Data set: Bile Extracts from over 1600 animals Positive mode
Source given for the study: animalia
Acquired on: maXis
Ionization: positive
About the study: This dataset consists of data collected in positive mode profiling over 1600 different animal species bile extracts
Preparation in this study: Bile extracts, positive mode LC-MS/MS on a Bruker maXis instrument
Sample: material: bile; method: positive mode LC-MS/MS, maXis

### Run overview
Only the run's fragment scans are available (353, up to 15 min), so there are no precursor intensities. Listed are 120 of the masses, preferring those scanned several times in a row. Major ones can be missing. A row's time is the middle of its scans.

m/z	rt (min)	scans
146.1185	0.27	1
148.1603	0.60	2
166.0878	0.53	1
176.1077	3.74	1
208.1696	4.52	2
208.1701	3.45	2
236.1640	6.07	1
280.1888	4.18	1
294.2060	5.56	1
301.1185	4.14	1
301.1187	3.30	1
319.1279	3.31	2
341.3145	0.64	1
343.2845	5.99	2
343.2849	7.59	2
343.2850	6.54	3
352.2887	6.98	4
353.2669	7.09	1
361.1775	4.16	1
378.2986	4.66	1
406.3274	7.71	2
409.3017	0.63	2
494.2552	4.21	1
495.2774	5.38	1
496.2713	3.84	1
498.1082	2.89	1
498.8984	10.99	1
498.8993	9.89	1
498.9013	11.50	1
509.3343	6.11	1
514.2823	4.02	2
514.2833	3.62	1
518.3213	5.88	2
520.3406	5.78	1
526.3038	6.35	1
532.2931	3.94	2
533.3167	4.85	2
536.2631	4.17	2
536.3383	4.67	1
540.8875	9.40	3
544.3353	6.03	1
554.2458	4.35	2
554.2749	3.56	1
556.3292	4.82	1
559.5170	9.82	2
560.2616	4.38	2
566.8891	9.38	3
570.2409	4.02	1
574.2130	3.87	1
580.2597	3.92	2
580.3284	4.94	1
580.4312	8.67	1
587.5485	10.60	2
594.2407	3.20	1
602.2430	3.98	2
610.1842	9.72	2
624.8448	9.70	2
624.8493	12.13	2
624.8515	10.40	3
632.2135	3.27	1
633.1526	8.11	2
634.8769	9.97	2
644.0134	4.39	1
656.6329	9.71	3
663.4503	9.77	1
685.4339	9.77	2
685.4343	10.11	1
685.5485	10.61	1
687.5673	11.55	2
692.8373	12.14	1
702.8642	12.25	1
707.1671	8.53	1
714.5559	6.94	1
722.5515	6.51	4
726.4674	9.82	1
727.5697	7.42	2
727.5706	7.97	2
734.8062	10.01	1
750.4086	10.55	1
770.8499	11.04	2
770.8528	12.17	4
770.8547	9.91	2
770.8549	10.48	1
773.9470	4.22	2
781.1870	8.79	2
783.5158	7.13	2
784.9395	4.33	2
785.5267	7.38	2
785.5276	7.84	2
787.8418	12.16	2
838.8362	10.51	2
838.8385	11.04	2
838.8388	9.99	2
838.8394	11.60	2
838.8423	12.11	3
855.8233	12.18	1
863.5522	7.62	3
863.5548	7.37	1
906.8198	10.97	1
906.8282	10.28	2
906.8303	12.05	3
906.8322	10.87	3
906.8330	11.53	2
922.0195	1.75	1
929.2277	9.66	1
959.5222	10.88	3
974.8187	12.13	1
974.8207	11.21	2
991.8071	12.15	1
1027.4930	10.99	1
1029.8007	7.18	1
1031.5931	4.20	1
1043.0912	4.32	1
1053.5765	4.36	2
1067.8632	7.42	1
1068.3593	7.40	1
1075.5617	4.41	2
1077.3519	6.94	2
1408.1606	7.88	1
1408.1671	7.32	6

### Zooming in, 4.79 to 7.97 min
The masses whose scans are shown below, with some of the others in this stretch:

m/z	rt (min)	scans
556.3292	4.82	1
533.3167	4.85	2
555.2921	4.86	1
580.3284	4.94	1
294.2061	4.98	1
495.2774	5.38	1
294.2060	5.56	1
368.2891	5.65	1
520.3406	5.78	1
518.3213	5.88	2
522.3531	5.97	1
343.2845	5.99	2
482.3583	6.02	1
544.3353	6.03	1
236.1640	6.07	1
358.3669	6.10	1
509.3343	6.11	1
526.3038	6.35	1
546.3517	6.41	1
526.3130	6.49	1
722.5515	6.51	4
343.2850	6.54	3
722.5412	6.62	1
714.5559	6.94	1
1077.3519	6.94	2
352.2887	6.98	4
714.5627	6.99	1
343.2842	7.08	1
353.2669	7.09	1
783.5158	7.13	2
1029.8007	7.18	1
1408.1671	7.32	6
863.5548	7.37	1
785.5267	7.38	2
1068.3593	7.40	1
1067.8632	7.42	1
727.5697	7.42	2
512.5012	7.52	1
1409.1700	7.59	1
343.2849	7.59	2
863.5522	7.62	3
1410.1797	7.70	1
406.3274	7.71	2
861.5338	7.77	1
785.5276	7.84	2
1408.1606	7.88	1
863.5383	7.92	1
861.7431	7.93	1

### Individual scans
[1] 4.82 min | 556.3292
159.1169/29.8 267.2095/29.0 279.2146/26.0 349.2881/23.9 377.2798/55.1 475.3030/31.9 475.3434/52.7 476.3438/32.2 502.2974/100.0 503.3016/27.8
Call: Best ion formula, uncertain: C29H50NO7S+. Estimated probability 0.57. Class: Steroids and steroid derivatives.
Peaks: m/z 159.1169 C12H15+; m/z 267.2095 C20H27+; m/z 349.2881 C26H37+; m/z 475.3030 C28H43O6+; m/z 475.3434 C29H47O5+; m/z 502.2974 C29H44NO4S+

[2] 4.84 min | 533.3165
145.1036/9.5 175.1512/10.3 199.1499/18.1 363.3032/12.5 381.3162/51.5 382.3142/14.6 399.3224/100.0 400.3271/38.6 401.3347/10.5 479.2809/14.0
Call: Composition C27H49O8S+; not identified further. This scan alone may not settle the call. Some main peaks are unassigned, so the spectrum may be mixed.

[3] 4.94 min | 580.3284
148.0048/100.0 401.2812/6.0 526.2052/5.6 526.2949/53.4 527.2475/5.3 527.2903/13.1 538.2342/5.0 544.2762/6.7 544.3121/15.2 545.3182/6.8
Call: [M+Na]+ of C29H51NO7S; a weak lead is CC(CCCC(C)C1CCC2C3C(O)CC4CC(O)CCC4(C)C3CC(O)C12C)C(=O)NCCS(=O)(=O)O or something close to it. Estimated probability 0.51. Class: Steroids and steroid derivatives.
Possible structures for C29H51NO7S [M+Na]+ (probability): CC(CCCC(C)C1CCC2C3C(O)CC4CC(O)CCC4(C)C3CC(O)C12C)C(=O)NCCS(=O)(=O)O (0.10); CC(CCCC(C)C1CCC2C3C(O)CC4CC(O)CC(O)C4(C)C3CCC12C)C(=O)NCCS(=O)(=O)O (0.04); other (0.86)
Peaks: m/z 148.0048 C2H7NNaO3S+

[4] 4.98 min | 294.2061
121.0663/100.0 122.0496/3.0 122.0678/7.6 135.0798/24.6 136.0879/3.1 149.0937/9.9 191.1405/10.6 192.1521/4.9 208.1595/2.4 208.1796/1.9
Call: Best ion formula, uncertain: C17H28NO3+. This ion alone may not settle the call. Estimated probability 0.76.
Peaks: m/z 121.0663 C8H9O+; m/z 135.0798 C9H11O+

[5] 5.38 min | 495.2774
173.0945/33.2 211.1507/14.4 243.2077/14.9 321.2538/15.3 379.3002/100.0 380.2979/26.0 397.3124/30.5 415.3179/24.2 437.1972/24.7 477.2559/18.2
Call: C27H43O6S+; most likely C27H46O8S as [M+H-2H2O]+. No structure assigned. Estimated probability 0.75. Class: Steroids and steroid derivatives. This scan alone may not settle the call.
Peaks: m/z 211.1507 C13H23S+; m/z 379.3002 C24H43OS+; m/z 397.3124 C27H41O2+; m/z 415.3179 C27H43O3+; m/z 437.1972 C23H33O6S+

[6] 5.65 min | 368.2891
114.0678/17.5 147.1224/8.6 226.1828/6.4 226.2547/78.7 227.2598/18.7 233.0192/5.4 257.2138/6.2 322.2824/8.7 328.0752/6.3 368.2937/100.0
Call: Neutral losses: CH2O2 to 322.2824. Tentative formulas, best first: C20H38N3O3+, score 0.37. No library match.

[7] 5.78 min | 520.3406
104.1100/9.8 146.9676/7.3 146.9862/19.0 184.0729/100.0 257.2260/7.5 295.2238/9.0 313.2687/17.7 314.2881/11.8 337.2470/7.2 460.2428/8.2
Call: C26H51NO7P+; most likely C26H50NO7P as [M+H]+. No structure assigned. Estimated probability 0.88.
Peaks: m/z 184.0729 C5H15NO4P+; m/z 257.2260 C19H29+

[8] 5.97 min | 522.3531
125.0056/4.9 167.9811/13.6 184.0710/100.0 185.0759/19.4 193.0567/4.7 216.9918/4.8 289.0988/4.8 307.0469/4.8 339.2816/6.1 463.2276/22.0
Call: Composition C26H53NO7P+; not identified further.

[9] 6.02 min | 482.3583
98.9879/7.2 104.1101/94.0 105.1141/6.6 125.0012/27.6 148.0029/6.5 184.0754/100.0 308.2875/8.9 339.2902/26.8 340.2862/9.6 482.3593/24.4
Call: Composition C24H53NO6P+; not identified further.

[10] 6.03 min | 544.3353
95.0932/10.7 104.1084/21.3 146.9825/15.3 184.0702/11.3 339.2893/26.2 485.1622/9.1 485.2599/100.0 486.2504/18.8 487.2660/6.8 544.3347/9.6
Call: Best ion formula, uncertain: C26H52NNaO7P+. This scan alone may not settle the call.

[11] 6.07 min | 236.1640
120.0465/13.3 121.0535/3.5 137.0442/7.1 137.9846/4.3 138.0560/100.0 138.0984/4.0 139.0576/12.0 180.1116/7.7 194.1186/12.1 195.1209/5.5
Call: C14H22NO2+; most likely C14H21NO2 as [M+H]+. No structure assigned. Estimated probability 0.78.
Possible structures for C14H21NO2 [M+H]+ (probability): heptyl 3-aminobenzoate, CCCCCCCOC(=O)c1cccc(N)c1 (0.11); heptyl 4-aminobenzoate, CCCCCCCOC(=O)c1ccc(N)cc1 (0.09); heptyl N-phenylcarbamate, CCCCCCCOC(=O)Nc1ccccc1 (0.06); other (0.74)
Peaks: m/z 138.0560 C7H8NO2+; m/z 194.1186 C11H16NO2+

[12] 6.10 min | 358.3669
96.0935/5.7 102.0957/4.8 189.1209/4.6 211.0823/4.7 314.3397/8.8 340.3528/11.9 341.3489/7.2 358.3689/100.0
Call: Best ion formula, uncertain: C22H48NO2+. This scan alone may not settle the call.

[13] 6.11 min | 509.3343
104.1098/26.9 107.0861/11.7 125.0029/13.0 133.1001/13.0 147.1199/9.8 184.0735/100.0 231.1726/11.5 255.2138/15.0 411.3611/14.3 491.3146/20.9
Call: Best ion formula, uncertain: C24H50N2O7P+. Estimated probability 0.76.
Peaks: m/z 107.0861 C8H11+; m/z 133.1001 C10H13+; m/z 184.0735 C5H15NO4P+; m/z 255.2138 C19H27+; m/z 411.3611 C24H47N2O3+

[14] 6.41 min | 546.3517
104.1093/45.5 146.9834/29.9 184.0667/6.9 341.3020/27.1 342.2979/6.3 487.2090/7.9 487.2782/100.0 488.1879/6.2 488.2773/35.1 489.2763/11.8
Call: A weak lead: LPC 18:0, C26H54NO7P, [M+Na]+. Estimated probability 0.52.
Peaks: m/z 342.2979 C20H40NO3+; m/z 487.2782 C23H45NaO7P+; m/z 488.2773 C22H44NNaO7P+

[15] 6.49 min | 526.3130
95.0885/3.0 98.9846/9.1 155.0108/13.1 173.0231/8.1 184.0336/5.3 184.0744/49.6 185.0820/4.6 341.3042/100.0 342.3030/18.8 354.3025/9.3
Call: A weak lead: LPS 18:0, C24H48NO9P, [M+H]+. Estimated probability 0.57.
Peaks: m/z 98.9846 H4O4P+; m/z 155.0108 C3H8O5P+; m/z 185.0820 C9H13O4+; m/z 341.3042 C21H41O3+; m/z 342.3030 C20H40NO3+; m/z 354.3025 C21H40NO3+

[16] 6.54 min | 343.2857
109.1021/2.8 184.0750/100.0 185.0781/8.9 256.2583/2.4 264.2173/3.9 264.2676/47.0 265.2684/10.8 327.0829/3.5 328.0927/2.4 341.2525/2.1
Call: Tentative formulas, best first: C21H35N4+, score 0.14. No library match.

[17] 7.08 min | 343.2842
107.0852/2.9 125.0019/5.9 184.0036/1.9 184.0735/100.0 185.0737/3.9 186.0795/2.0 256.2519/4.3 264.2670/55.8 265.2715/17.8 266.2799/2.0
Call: Tentative formulas, best first: C21H35N4+, score 0.10. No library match.

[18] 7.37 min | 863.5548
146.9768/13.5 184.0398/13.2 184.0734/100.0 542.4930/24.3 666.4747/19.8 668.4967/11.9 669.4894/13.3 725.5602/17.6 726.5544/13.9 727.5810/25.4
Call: Best ion formula, uncertain: C47H80N2O10P+. Estimated probability 0.52.
Peaks: m/z 184.0398 C11H6NO2+; m/z 184.0734 C5H15NO4P+; m/z 542.4930 C36H64NO2+

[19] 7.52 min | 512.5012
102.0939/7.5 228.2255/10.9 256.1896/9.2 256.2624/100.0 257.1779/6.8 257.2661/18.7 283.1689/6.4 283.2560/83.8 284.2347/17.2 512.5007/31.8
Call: Composition C32H66NO3+; not identified further. This scan alone may not settle the call. Estimated probability 0.97.
Peaks: m/z 256.2624 C16H34NO+; m/z 512.5007 C32H66NO3+ precursor

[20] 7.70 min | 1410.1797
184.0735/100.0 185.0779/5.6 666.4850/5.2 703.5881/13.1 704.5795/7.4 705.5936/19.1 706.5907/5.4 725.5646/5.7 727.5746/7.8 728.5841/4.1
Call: Likely the lipid SM 34:0;O2 (C39H81N2O6P, [2M+H]+). This ion alone may not settle the call. Estimated probability 0.84.

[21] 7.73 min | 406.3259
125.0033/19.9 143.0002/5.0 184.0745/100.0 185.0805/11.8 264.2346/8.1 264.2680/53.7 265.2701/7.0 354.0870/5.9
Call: Tentative formulas, best first: C20H44N3O5+, score 0.26. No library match.

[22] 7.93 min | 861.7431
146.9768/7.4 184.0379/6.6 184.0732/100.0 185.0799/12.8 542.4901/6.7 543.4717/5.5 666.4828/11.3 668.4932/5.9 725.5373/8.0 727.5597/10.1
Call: A weak lead: PC O-41:1, C49H98NO7P, [M+NH4]+. Estimated probability 0.61.
Peaks: m/z 184.0379 C4H11NO5P+; m/z 184.0732 C5H15NO4P+; m/z 185.0799 C9H13O4+

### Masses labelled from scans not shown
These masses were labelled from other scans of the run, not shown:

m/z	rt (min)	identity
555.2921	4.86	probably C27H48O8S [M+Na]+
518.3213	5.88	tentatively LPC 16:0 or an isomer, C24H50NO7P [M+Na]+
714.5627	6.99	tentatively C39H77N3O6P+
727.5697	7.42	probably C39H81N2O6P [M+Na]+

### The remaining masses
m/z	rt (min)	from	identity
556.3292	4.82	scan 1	tentatively C29H50NO7S+
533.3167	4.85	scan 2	probably C27H49O8S+ (the spectrum may be mixed)
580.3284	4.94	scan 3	tentatively CC(CCCC(C)C1CCC2C3C(O)CC4CC(O)CCC4(C)C3CC(O)C12C)C(=O)NCCS(=O)(=O)O or an isomer, C29H51NO7S [M+Na]+
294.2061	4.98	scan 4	tentatively C17H28NO3+
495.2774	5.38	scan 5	probably C27H46O8S [M+H-2H2O]+
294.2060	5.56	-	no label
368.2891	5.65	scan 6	no label
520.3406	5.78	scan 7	probably C26H50NO7P [M+H]+
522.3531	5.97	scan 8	probably C26H53NO7P+
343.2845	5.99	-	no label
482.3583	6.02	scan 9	probably C24H53NO6P+
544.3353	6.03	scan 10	tentatively C26H52NNaO7P+
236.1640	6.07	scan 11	probably C14H21NO2 [M+H]+
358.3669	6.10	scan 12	tentatively C22H48NO2+
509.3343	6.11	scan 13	tentatively C24H50N2O7P+
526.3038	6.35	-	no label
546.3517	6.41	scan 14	tentatively LPC 18:0, C26H54NO7P [M+Na]+
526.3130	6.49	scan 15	tentatively LPS 18:0, C24H48NO9P [M+H]+
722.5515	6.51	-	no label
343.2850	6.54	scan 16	no label
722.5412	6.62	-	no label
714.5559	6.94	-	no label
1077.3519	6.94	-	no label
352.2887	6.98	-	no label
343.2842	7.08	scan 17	no label
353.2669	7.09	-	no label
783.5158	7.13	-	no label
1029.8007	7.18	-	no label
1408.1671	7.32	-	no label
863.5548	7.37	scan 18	tentatively C47H80N2O10P+
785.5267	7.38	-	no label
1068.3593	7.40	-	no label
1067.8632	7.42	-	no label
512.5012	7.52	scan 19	probably C32H66NO3+
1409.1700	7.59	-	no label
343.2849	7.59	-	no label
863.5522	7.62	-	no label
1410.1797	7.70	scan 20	likely SM 34:0;O2, C39H81N2O6P [2M+H]+
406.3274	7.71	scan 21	no label
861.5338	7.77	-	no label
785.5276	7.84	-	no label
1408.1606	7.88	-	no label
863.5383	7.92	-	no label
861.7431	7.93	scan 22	tentatively PC O-41:1, C49H98NO7P [M+NH4]+